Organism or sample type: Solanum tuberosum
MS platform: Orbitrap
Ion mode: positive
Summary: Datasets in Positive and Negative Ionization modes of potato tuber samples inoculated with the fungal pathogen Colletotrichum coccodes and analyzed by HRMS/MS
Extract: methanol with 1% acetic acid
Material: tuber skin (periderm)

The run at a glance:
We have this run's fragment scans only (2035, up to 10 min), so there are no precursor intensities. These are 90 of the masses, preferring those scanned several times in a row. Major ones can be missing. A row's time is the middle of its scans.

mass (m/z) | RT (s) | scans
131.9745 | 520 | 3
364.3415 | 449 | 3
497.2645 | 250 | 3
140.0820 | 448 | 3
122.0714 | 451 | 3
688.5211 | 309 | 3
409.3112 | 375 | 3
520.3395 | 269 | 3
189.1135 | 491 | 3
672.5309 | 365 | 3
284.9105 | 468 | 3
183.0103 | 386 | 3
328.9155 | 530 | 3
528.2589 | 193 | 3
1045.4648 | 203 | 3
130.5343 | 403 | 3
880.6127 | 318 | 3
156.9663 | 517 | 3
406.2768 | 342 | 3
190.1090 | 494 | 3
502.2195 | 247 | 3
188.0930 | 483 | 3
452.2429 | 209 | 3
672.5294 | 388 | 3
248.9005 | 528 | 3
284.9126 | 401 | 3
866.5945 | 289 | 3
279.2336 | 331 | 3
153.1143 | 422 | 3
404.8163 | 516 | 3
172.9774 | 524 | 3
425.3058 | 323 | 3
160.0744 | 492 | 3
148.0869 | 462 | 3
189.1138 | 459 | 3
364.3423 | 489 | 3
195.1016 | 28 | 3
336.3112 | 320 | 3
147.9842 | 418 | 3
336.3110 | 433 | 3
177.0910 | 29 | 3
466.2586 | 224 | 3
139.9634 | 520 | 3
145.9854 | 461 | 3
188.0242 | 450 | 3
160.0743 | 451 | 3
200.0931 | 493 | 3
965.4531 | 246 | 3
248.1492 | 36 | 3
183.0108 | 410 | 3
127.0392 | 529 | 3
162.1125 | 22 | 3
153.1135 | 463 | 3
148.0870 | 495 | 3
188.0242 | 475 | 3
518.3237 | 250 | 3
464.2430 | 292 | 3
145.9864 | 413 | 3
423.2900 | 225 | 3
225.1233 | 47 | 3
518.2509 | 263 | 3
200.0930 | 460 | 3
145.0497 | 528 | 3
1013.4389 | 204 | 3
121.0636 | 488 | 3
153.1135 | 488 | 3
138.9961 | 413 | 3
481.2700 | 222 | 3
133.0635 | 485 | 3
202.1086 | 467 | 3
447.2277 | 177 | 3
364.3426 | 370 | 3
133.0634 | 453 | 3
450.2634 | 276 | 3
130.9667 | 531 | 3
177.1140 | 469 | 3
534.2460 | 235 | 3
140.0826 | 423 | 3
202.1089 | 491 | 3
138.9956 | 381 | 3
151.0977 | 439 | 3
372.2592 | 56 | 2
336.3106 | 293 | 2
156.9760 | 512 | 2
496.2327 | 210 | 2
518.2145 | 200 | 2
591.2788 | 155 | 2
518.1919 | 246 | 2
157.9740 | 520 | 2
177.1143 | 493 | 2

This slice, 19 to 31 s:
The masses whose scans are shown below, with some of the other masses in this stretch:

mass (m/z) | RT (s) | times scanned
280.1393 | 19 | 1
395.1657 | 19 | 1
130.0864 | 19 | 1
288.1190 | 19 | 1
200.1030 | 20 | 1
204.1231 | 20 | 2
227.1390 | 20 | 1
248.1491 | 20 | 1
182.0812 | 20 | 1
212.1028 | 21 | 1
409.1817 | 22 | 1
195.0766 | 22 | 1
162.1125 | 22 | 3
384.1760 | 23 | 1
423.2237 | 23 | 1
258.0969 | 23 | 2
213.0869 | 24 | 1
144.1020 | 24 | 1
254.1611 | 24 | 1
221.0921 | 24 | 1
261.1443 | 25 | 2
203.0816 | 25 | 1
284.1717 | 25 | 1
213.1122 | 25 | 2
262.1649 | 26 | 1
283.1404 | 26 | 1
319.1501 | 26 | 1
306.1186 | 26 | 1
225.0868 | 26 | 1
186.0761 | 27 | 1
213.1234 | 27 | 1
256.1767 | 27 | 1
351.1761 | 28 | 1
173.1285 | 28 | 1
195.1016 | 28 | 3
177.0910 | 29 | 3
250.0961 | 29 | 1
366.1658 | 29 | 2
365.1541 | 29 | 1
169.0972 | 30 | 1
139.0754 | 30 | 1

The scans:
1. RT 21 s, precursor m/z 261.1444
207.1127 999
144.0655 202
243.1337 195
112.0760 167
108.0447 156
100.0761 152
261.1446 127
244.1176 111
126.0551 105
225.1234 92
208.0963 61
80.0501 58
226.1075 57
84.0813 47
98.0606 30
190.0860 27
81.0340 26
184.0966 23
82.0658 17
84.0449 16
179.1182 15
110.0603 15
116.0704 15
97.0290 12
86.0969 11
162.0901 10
The ion is C11H21N2O5+. (p = 0.98).
Peak formulas, by exact mass:
- 80.0501: C5H6N+ (loss of C6H15NO5)
- 84.0813: C5H10N+ (loss of C6H11NO5)
- 100.0761: C5H10NO+ (loss of C6H11NO4)
- 108.0447: C6H6NO+
- 112.0760: C6H10NO+ (loss of C5H11NO4)
- 126.0551: C6H8NO2+ (loss of C5H13NO3)
- 144.0655: C6H10NO3+ (loss of C5H11NO2)
- 207.1127: C11H15N2O2+ (loss of 3 H2O)
- 225.1234: C11H17N2O3+ (loss of 2 H2O)
- 226.1075: C11H16NO4+ (loss of H2O + NH3)
- 243.1337: C11H19N2O4+ (loss of H2O)
- 244.1176: C11H18NO5+ (loss of NH3)
- 261.1446: C11H21N2O5+ (precursor)

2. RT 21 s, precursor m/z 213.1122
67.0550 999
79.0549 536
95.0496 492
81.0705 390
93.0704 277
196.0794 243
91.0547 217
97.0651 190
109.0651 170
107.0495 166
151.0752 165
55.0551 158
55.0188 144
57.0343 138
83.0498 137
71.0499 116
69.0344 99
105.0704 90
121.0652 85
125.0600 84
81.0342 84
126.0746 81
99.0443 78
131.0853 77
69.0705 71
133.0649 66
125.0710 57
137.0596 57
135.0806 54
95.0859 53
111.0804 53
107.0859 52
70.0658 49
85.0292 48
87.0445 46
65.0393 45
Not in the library, but it fragments like Jasmonic acid (CCC=CCC1C(=O)CCC1CC(=O)O) offset by +1.9793 = +O -CH2. Formula C11H16O4, [M+H]+. The formula is firmer than the structure.
Peak formulas, by exact mass:
- 55.0188: C3H3O+ (loss of C8H14O3)
- 55.0551: C4H7+ (loss of C7H10O4)
- 57.0343: C3H5O+ (loss of C8H12O3)
- 65.0393: C5H5+ (loss of C6H12O4)
- 67.0550: C5H7+ (loss of C6H10O4)
- 69.0344: C4H5O+ (loss of C7H12O3)
- 69.0705: C5H9+ (loss of C6H8O4)
- 71.0499: C4H7O+ (loss of C7H10O3)
- 79.0549: C6H7+ (loss of C5H10O4)
- 81.0342: C5H5O+ (loss of C6H12O3)
- 81.0705: C6H9+ (loss of C5H8O4)
- 83.0498: C5H7O+ (loss of C6H10O3)
- 85.0292: C4H5O2+ (loss of C7H12O2)
- 87.0445: C4H7O2+ (loss of C7H10O2)
- 91.0547: C7H7+ (loss of C4H10O4)
- 93.0704: C7H9+ (loss of C4H8O4)
- 95.0496: C6H7O+ (loss of C5H10O3)
- 95.0859: C7H11+ (loss of C4H6O4)
- 97.0651: C6H9O+ (loss of C5H8O3)
- 99.0443: C5H7O2+ (loss of C6H10O2)
- 105.0704: C8H9+ (loss of C3H8O4)
- 107.0495: C7H7O+ (loss of C4H10O3)
- 107.0859: C8H11+ (loss of C3H6O4)
- 109.0651: C7H9O+ (loss of C4H8O3)
- 111.0804: C7H11O+ (loss of C4H6O3)
- 121.0652: C8H9O+ (loss of C3H8O3)
- 125.0600: C7H9O2+ (loss of C4H8O2)
- 131.0853: C10H11+
- 133.0649: C9H9O+
- 135.0806: C9H11O+ (loss of C2H6O3)
- 137.0596: C8H9O2+ (loss of C3H8O2)

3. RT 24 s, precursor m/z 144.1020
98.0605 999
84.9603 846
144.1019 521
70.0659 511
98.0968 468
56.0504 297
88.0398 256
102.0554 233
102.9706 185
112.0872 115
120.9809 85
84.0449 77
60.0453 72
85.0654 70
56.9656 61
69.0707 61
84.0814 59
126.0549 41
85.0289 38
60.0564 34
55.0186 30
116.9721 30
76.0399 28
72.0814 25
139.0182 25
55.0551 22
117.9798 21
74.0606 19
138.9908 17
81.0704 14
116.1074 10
The ion is C7H14NO2+. (p = 0.99).
Peak formulas, by exact mass:
- 56.0504: C3H6N+ (loss of C4H8O2)
- 60.0453: C2H6NO+ (loss of C5H8O)
- 69.0707: C5H9+ (loss of C2H5NO2)
- 70.0659: C4H8N+ (loss of C3H6O2)
- 84.0449: C4H6NO+ (loss of C3H8O)
- 84.0814: C5H10N+ (loss of C2H4O2)
- 85.0654: C5H9O+ (loss of C2H5NO)
- 88.0398: C3H6NO2+ (loss of C4H8)
- 98.0605: C5H8NO+ (loss of C2H6O)
- 98.0968: C6H12N+ (loss of CH2O2)
- 102.0554: C4H8NO2+ (loss of C3H6)
- 144.1019: C7H14NO2+ (precursor)

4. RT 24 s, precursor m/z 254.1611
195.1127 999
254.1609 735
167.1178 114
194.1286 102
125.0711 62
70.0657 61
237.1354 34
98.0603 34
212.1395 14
The ion is C11H20N5O2+. (p = 1.00). Likely class: Carboxylic acids and derivatives.
Peak formulas, by exact mass:
- 70.0657: C4H8N+ (loss of C7H12N4O2)
- 125.0711: C6H9N2O+ (loss of C5H11N3O)
- 167.1178: C9H15N2O+ (loss of C2H5N3O)
- 194.1286: C10H16N3O+ (loss of CH4N2O)
- 195.1127: C10H15N2O2+ (loss of CH5N3)
- 254.1609: C11H20N5O2+ (precursor)

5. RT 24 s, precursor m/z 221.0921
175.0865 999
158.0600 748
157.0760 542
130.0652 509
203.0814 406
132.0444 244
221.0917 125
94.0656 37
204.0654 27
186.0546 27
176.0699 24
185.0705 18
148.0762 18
Tentatively Oxindolylalanine, NC(CC1C(=O)Nc2ccccc21)C(=O)O (C11H12N2O3, [M+H]+). (p = 0.64). Likely class: Indoles and derivatives.
Candidates for C11H12N2O3 [M+H]+, with the chance of each:
- Oxindolylalanine, NC(CC1C(=O)Nc2ccccc21)C(=O)O (64%)
- O=C(O)C1CC2c3ccccc3NOC2N1 (4%)
- 2-(3-amino-2-oxo-3,4-dihydro-1H-quinolin-4-yl)acetic acid, NC1C(=O)Nc2ccccc2C1CC(=O)O (4%)
- O=C(O)C1CC2(O)c3ccccc3NC2N1 (3%)
- other (25%)
Peak formulas, by exact mass:
- 130.0652: C9H8N+ (loss of C2H5NO3)
- 132.0444: C8H6NO+ (loss of C3H7NO2)
- 157.0760: C10H9N2+ (loss of CH2O2 + H2O)
- 158.0600: C10H8NO+ (loss of CH5NO2)
- 175.0865: C10H11N2O+ (loss of CH2O2)
- 203.0814: C11H11N2O2+ (loss of H2O)
- 221.0917: C11H13N2O3+ (precursor)

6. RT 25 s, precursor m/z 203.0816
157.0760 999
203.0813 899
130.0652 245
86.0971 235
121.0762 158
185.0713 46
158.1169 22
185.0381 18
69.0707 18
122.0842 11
Comes out with scan 5, and the two masses fit one molecule, C11H12N2O3, as [M+H]+ there and [M+H-H2O]+ here. That would make the ion C11H11N2O2+.
Peak formulas, by exact mass:
- 121.0762: C7H9N2+ (loss of C4H2O2)
- 130.0652: C9H8N+ (loss of C2H3NO2)
- 157.0760: C10H9N2+ (loss of CH2O2)
- 185.0713: C11H9N2O+ (loss of H2O)
- 203.0813: C11H11N2O2+ (precursor)

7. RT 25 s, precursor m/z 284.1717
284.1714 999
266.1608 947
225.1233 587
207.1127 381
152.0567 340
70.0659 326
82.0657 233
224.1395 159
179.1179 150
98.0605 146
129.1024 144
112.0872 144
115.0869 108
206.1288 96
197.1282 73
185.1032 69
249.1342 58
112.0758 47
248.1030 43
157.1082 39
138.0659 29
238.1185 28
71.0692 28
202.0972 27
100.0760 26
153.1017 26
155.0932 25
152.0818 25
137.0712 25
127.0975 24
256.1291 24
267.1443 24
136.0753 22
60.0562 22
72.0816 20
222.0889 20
C12H22N5O3+; most likely C12H21N5O3 as [M+H]+. No structure assigned. (p = 0.85). Likely class: Carboxylic acids and derivatives.
Peak formulas, by exact mass:
- 70.0659: C4H8N+
- 82.0657: C5H8N+
- 98.0605: C5H8NO+ (loss of C7H14N4O2)
- 112.0758: C6H10NO+ (loss of C6H12N4O2)
- 112.0872: C5H10N3+ (loss of C7H12N2O3)
- 115.0869: C5H11N2O+ (loss of C7H11N3O2)
- 129.1024: C6H13N2O+ (loss of C6H9N3O2)
- 152.0567: C5H6N5O+ (loss of C7H16O2)
- 157.1082: C6H13N4O+ (loss of C6H9NO2)
- 179.1179: C10H15N2O+ (loss of C2H7N3O2)
- 185.1032: C7H13N4O2+ (loss of C5H9NO)
- 197.1282: C10H17N2O2+ (loss of C2H5N3O)
- 206.1288: C11H16N3O+ (loss of CH6N2O2)
- 207.1127: C11H15N2O2+ (loss of CH7N3O)
- 224.1395: C11H18N3O2+ (loss of CH4N2O)
- 225.1233: C11H17N2O3+ (loss of CH5N3)
- 266.1608: C12H20N5O2+ (loss of H2O)
- 284.1714: C12H22N5O3+ (precursor)

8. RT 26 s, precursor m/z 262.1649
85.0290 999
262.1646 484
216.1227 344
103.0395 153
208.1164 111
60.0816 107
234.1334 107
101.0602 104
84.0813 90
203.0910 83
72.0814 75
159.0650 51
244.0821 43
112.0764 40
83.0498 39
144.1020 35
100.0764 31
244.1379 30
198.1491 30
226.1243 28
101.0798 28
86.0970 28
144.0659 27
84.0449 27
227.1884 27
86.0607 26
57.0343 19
[M+H]+ of CAR 5:0;O, C12H23NO5 (rule-based lipid annotation).
Peak formulas, by exact mass:
- 60.0816: C3H10N+
- 72.0814: C4H10N+ (loss of C8H14O5)
- 84.0813: C5H10N+ (loss of C7H14O5)
- 85.0290: C4H5O2+ (loss of C8H19NO3)
- 101.0602: C5H9O2+ (loss of C7H15NO3)
- 103.0395: C4H7O3+ (loss of C8H17NO2)
- 159.0650: C7H11O4+ (loss of C5H13NO)
- 203.0910: C9H15O5+ (loss of C3H9N)
- 216.1227: C10H18NO4+ (loss of C2H6O)
- 234.1334: C10H20NO5+ (loss of C2H4)
- 262.1646: C12H24NO5+ (precursor)

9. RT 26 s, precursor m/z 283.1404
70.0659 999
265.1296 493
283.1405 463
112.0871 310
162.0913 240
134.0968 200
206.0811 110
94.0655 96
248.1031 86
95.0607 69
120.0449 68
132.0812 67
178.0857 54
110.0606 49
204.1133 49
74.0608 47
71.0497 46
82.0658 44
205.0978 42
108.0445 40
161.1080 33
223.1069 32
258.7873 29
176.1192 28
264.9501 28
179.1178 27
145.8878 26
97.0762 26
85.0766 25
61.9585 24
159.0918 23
C12H19N4O4+; most likely C12H18N4O4 as [M+H]+. No structure assigned. (p = 0.93). Likely class: Carboxylic acids and derivatives.
Candidates for C12H18N4O4 [M+H]+, with the chance of each:
- N=C(N)NCCCC(C(=O)O)n1c(C=O)ccc1CO (in silico) (13%)
- NC(N)=NCCCC(N=Cc1ccc(CO)o1)C(=O)O (9%)
- other (78%)
Peak formulas, by exact mass:
- 70.0659: C4H8N+
- 71.0497: C4H7O+
- 74.0608: C3H8NO+
- 82.0658: C5H8N+
- 94.0655: C6H8N+ (loss of C6H11N3O4)
- 95.0607: C5H7N2+ (loss of C7H12N2O4)
- 108.0445: C6H6NO+ (loss of C6H13N3O3)
- 110.0606: C6H8NO+ (loss of C6H11N3O3)
- 112.0871: C5H10N3+ (loss of C7H9NO4)
- 120.0449: C7H6NO+ (loss of C5H13N3O3)
- 132.0812: C9H10N+ (loss of C3H9N3O4)
- 134.0968: C9H12N+ (loss of C3H7N3O4)
- 162.0913: C10H12NO+ (loss of C2H7N3O3)
- 204.1133: C11H14N3O+ (loss of CH5NO3)
- 205.0978: C11H13N2O2+ (loss of CH6N2O2)
- 206.0811: C11H12NO3+ (loss of CH7N3O)
- 248.1031: C12H14N3O3+ (loss of H2O + NH3)
- 265.1296: C12H17N4O3+ (loss of H2O)
- 283.1405: C12H19N4O4+ (precursor)

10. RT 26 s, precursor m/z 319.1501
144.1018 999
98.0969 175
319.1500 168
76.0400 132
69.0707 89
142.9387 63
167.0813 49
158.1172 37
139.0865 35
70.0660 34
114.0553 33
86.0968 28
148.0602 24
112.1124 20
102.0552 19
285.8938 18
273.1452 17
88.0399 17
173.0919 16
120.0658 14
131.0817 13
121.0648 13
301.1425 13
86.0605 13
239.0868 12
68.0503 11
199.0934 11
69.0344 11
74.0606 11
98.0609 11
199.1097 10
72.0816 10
C13H23N2O7+; most likely C13H22N2O7 as [M+H]+. No structure assigned. (p = 0.93). Likely class: Carboxylic acids and derivatives.
Peak formulas, by exact mass:
- 69.0707: C5H9+
- 76.0400: C2H6NO2+
- 98.0969: C6H12N+
- 144.1018: C7H14NO2+ (loss of C6H9NO5)
- 167.0813: C8H11N2O2+ (loss of C5H12O5)
- 319.1500: C13H23N2O7+ (precursor)

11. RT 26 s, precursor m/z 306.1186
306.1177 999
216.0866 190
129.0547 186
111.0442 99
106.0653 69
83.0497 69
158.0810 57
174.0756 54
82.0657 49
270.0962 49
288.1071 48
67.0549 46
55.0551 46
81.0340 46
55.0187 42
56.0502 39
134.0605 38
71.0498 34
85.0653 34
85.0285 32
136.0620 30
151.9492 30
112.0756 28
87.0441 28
Best ion formula, uncertain: C12H20NO8+. Another ion of the same compound would help confirm this. (p = 0.64).
Peak formulas, by exact mass:
- 55.0187: C3H3O+
- 55.0551: C4H7+
- 56.0502: C3H6N+
- 67.0549: C5H7+
- 71.0498: C4H7O+
- 81.0340: C5H5O+
- 82.0657: C5H8N+
- 83.0497: C5H7O+
- 85.0285: C4H5O2+
- 85.0653: C5H9O+
- 87.0441: C4H7O2+
- 106.0653: C7H8N+
- 111.0442: C6H7O2+ (loss of C6H13NO6)
- 112.0756: C6H10NO+ (loss of C6H10O7)
- 129.0547: C6H9O3+ (loss of C6H11NO5)
- 134.0605: C8H8NO+
- 158.0810: C7H12NO3+ (loss of C5H8O5)
- 174.0756: C7H12NO4+ (loss of C5H8O4)
- 216.0866: C9H14NO5+ (loss of C3H6O3)
- 306.1177: C12H20NO8+ (precursor)

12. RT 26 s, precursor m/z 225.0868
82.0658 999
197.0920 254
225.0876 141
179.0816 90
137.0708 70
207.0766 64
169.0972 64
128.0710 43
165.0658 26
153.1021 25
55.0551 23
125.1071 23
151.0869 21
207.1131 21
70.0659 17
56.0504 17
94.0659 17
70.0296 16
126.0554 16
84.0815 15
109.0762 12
The ion is C10H13N2O4+. (p = 0.99). Likely class: Carboxylic acids and derivatives.
Peak formulas, by exact mass:
- 82.0658: C5H8N+ (loss of C5H5NO4)
- 128.0710: C6H10NO2+ (loss of C4H3NO2)
- 137.0708: C7H9N2O+ (loss of C3H4O3)
- 169.0972: C8H13N2O2+ (loss of C2O2)
- 179.0816: C9H11N2O2+ (loss of CH2O2)
- 197.0920: C9H13N2O3+ (loss of CO)
- 207.0766: C10H11N2O3+ (loss of H2O)
- 225.0876: C10H13N2O4+ (precursor)

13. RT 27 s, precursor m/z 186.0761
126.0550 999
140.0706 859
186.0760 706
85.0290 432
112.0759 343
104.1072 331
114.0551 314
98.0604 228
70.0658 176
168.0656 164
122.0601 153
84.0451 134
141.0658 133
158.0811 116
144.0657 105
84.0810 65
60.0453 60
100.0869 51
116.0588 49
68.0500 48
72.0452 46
The ion is C8H12NO4+. (p = 1.00).
Peak formulas, by exact mass:
- 60.0453: C2H6NO+ (loss of C6H6O3)
- 68.0500: C4H6N+ (loss of C4H6O4)
- 70.0658: C4H8N+ (loss of C4H4O4)
- 72.0452: C3H6NO+ (loss of C5H6O3)
- 84.0451: C4H6NO+ (loss of C4H6O3)
- 84.0810: C5H10N+ (loss of C3H2O4)
- 85.0290: C4H5O2+ (loss of C4H7NO2)
- 98.0604: C5H8NO+ (loss of C3H4O3)
- 112.0759: C6H10NO+ (loss of C2H2O3)
- 114.0551: C5H8NO2+ (loss of C3H4O2)
- 122.0601: C7H8NO+ (loss of CH2O2 + H2O)
- 126.0550: C6H8NO2+ (loss of C2H4O2)
- 140.0706: C7H10NO2+ (loss of CH2O2)
- 144.0657: C6H10NO3+ (loss of C2H2O)
- 158.0811: C7H12NO3+ (loss of CO)
- 168.0656: C8H10NO3+ (loss of H2O)
- 186.0760: C8H12NO4+ (precursor)

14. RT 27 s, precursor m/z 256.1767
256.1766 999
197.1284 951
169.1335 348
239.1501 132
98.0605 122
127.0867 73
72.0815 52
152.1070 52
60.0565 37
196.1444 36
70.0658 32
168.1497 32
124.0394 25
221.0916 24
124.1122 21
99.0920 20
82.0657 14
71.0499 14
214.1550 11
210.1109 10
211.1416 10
C11H22N5O2+; most likely C11H21N5O2 as [M+H]+. No structure assigned. (p = 0.98). Likely class: Carboxylic acids and derivatives.
Candidates for C11H21N5O2 [M+H]+, with the chance of each:
- CC(C)C1NC(=O)C(CCCNC(=N)N)NC1=O (in silico) (20%)
- other (80%)
Peak formulas, by exact mass:
- 72.0815: C4H10N+ (loss of C7H12N4O2)
- 98.0605: C5H8NO+ (loss of C6H14N4O)
- 127.0867: C6H11N2O+ (loss of C5H11N3O)
- 152.1070: C9H14NO+ (loss of C2H8N4O)
- 169.1335: C9H17N2O+ (loss of C2H5N3O)
- 197.1284: C10H17N2O2+ (loss of CH5N3)
- 239.1501: C11H19N4O2+ (loss of NH3)
- 256.1766: C11H22N5O2+ (precursor)

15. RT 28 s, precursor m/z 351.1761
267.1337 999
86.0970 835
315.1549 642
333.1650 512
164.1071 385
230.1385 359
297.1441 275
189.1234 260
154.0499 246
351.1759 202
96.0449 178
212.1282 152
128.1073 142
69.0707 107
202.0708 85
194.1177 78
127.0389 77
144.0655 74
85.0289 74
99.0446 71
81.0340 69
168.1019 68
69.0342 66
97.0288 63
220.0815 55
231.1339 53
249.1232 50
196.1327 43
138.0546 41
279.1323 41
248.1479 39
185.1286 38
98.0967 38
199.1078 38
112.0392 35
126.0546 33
C14H27N2O8+; most likely C14H26N2O8 as [M+H]+. No structure assigned. (p = 0.98). Likely class: Carboxylic acids and derivatives.
Candidates for C14H26N2O8 [M+H]+, with the chance of each:
- CC(C)CC(NCC(=O)C(O)C(O)C(O)CO)C(=O)NCC(=O)O (in silico) (10%)
- CC(C)CC(NC(C=O)C(O)C(O)C(O)CO)C(=O)NCC(=O)O (in silico) (3%)
- other (87%)
Peak formulas, by exact mass:
- 69.0342: C4H5O+
- 69.0707: C5H9+
- 81.0340: C5H5O+
- 85.0289: C4H5O2+
- 86.0970: C5H12N+
- 96.0449: C5H6NO+
- 97.0288: C5H5O2+
- 99.0446: C5H7O2+
- 127.0389: C6H7O3+
- 128.1073: C7H14NO+
- 138.0546: C7H8NO2+
- 144.0655: C6H10NO3+
- 154.0499: C7H8NO3+
- 164.1071: C10H14NO+
- 168.1019: C9H14NO2+ (loss of C5H13NO6)
- 189.1234: C8H17N2O3+ (loss of C6H10O5)
- 194.1177: C11H16NO2+
- 196.1327: C11H18NO2+ (loss of C3H9NO6)
- 202.0708: C8H12NO5+ (loss of C6H15NO3)
- 212.1282: C11H18NO3+ (loss of C3H9NO5)
- 220.0815: C8H14NO6+ (loss of C6H13NO2)
- 230.1385: C11H20NO4+ (loss of C3H7NO4)
- 231.1339: C10H19N2O4+ (loss of C4H8O4)
- 249.1232: C13H17N2O3+
- 267.1337: C13H19N2O4+
- 297.1441: C14H21N2O5+ (loss of 3 H2O)
- 315.1549: C14H23N2O6+ (loss of 2 H2O)
- 351.1759: C14H27N2O8+ (precursor)

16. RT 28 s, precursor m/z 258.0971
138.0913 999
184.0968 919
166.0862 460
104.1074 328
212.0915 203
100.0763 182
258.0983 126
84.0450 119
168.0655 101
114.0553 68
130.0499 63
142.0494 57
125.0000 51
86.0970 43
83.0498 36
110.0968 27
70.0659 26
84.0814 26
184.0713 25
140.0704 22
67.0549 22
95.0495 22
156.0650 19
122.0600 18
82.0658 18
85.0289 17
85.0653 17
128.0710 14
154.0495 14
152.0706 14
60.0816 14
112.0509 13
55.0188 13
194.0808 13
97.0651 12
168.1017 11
C11H16NO6+; most likely C11H15NO6 as [M+H]+. No structure assigned. (p = 0.87). Likely class: Carboxylic acids and derivatives.
Candidates for C11H15NO6 [M+H]+, with the chance of each:
- 2-(3,4-dimethyl-2,5-dioxopyrrolidin-1-yl)pentanedioic acid, CC1C(=O)N(C(CCC(=O)O)C(=O)O)C(=O)C1C (12%)
- 2-(4-methyl-2,6-dioxopiperidin-1-yl)pentanedioic acid, CC1CC(=O)N(C(CCC(=O)O)C(=O)O)C(=O)C1 (10%)
- O=C(O)C(=O)CCCCN1C(=O)CCC1C(=O)O (in silico) (6%)
- other (72%)
Peak formulas, by exact mass:
- 84.0450: C4H6NO+ (loss of C7H10O5)
- 86.0970: C5H12N+ (loss of C6H4O6)
- 100.0763: C5H10NO+ (loss of C6H6O5)
- 114.0553: C5H8NO2+ (loss of C6H8O4)
- 130.0499: C5H8NO3+ (loss of C6H8O3)
- 138.0913: C8H12NO+ (loss of C3H4O5)
- 142.0494: C6H8NO3+ (loss of C5H8O3)
- 166.0862: C9H12NO2+ (loss of C2H4O4)
- 168.0655: C8H10NO3+ (loss of C3H6O3)
- 184.0968: C9H14NO3+ (loss of C2H2O3)
- 212.0915: C10H14NO4+ (loss of CH2O2)
- 258.0983: C11H16NO6+ (precursor)

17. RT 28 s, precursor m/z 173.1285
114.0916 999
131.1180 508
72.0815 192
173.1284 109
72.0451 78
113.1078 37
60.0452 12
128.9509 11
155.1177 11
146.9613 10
C8H16N2O2, seen as [M+H]+. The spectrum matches N-(4-acetamidobutyl)acetamide, CC(=O)NCCCCNC(C)=O (MSI level 2). Belongs to Organic acids and derivatives / Carboxylic acids and derivatives.
Peak formulas, by exact mass:
- 72.0451: C3H6NO+ (loss of C5H11NO)
- 72.0815: C4H10N+ (loss of C4H7NO2)
- 113.1078: C6H13N2+ (loss of C2H4O2)
- 114.0916: C6H12NO+ (*CCCCNC(C)=O)
- 131.1180: C6H15N2O+ (loss of C2H2O)
- 155.1177: C8H15N2O+ (loss of H2O)
- 173.1284: C8H17N2O2+ (precursor)

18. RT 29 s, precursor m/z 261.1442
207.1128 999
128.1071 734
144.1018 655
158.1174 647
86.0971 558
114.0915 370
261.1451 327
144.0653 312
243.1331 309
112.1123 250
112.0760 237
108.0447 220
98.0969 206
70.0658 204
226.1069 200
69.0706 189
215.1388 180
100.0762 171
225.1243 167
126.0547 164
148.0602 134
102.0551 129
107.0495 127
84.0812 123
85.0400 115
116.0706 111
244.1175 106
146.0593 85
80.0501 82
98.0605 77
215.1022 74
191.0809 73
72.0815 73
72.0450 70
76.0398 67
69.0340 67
C11H21N2O5+; most likely C11H20N2O5 as [M+H]+. No structure assigned. (p = 0.96). Likely class: Carboxylic acids and derivatives.
Peak formulas, by exact mass:
- 69.0340: C4H5O+ (loss of C7H16N2O4)
- 69.0706: C5H9+ (loss of C6H12N2O5)
- 70.0658: C4H8N+ (loss of C7H13NO5)
- 72.0450: C3H6NO+ (loss of C8H15NO4)
- 72.0815: C4H10N+ (loss of C7H11NO5)
- 76.0398: C2H6NO2+ (loss of C9H15NO3)
- 80.0501: C5H6N+ (loss of C6H15NO5)
- 84.0812: C5H10N+ (loss of C6H11NO5)
- 85.0400: C3H5N2O+ (loss of C8H16O4)
- 86.0971: C5H12N+ (loss of C6H9NO5)
- 98.0605: C5H8NO+ (loss of C6H13NO4)
- 98.0969: C6H12N+ (loss of C5H9NO5)
- 100.0762: C5H10NO+ (loss of C6H11NO4)
- 102.0551: C4H8NO2+ (loss of C7H13NO3)
- 107.0495: C7H7O+
- 108.0447: C6H6NO+
- 112.0760: C6H10NO+ (loss of C5H11NO4)
- 112.1123: C7H14N+ (loss of C4H7NO5)
- 114.0915: C6H12NO+ (loss of C5H9NO4)
- 116.0706: C5H10NO2+ (loss of C6H11NO3)
- 126.0547: C6H8NO2+ (loss of C5H13NO3)
- 128.1071: C7H14NO+ (loss of C4H7NO4)
- 144.0653: C6H10NO3+ (loss of C5H11NO2)
- 144.1018: C7H14NO2+ (loss of C4H7NO3)
- 148.0602: C5H10NO4+ (loss of C6H11NO)
- 158.1174: C8H16NO2+ (loss of C3H5NO3)
- 207.1128: C11H15N2O2+ (loss of 3 H2O)
- 215.1022: C9H15N2O4+ (loss of C2H6O)
- 215.1388: C10H19N2O3+ (loss of CH2O2)
- 225.1243: C11H17N2O3+ (loss of 2 H2O)
- 261.1451: C11H21N2O5+ (precursor)

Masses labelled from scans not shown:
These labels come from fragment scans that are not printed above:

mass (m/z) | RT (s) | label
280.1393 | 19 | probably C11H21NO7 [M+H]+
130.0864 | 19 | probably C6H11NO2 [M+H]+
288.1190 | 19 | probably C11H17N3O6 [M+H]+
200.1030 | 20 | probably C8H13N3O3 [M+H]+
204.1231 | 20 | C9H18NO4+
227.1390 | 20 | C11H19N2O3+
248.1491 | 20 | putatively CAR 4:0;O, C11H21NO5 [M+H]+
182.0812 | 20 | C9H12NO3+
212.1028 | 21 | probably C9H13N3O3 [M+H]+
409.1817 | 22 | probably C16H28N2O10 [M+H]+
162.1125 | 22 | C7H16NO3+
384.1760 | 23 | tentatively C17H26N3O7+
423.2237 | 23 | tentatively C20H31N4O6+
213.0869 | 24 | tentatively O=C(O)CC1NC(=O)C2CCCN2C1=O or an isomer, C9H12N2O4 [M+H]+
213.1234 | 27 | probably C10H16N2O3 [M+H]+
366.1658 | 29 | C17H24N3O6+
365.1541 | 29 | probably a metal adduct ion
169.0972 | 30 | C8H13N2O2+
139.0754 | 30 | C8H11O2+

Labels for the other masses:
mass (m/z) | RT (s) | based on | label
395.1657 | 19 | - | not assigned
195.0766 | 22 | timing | probably [M+H-NH3]+ of the molecule that gives 212.1028 (C9H13N3O3)
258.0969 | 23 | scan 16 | probably C11H15NO6 [M+H]+
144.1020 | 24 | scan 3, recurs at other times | C7H14NO2+ (perhaps background, or a peak's tail)
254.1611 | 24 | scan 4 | C11H20N5O2+
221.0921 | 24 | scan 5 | tentatively Oxindolylalanine, C11H12N2O3 [M+H]+
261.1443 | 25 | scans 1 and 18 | probably C11H20N2O5 [M+H]+
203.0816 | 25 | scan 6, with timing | probably [M+H-H2O]+ of the molecule that gives 221.0921 (tentatively Oxindolylalanine)
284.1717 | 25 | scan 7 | probably C12H21N5O3 [M+H]+
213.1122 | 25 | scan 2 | probably C11H16O4 [M+H]+
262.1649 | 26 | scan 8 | CAR 5:0;O, C12H23NO5 [M+H]+
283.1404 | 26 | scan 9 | probably C12H18N4O4 [M+H]+
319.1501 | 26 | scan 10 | probably C13H22N2O7 [M+H]+
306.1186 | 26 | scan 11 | tentatively C12H20NO8+
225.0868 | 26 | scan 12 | C10H13N2O4+
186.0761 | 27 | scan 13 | C8H12NO4+
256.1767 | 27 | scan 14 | probably C11H21N5O2 [M+H]+
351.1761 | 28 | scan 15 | probably C14H26N2O8 [M+H]+
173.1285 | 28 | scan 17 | putatively N-(4-acetamidobutyl)acetamide, C8H16N2O2 [M+H]+
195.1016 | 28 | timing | probably [M+H-H2O]+ of the molecule that gives 213.1122 (C11H16O4)
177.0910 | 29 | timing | probably [M+H-2H2O]+ of the molecule that gives 213.1122 (C11H16O4)
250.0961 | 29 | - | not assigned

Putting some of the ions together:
- At 21 s, 2 masses probably come from one molecule, C9H13N3O3: 212.1028 [M+H]+ and 195.0766 [M+H-NH3]+.
- At 24 s, 2 masses probably come from one molecule, tentatively Oxindolylalanine (C11H12N2O3): 221.0921 [M+H]+ and 203.0816 [M+H-H2O]+.
- At 25 s, 3 masses probably come from one molecule, C11H16O4: 213.1122 [M+H]+, 195.1016 [M+H-H2O]+ and 177.0910 [M+H-2H2O]+.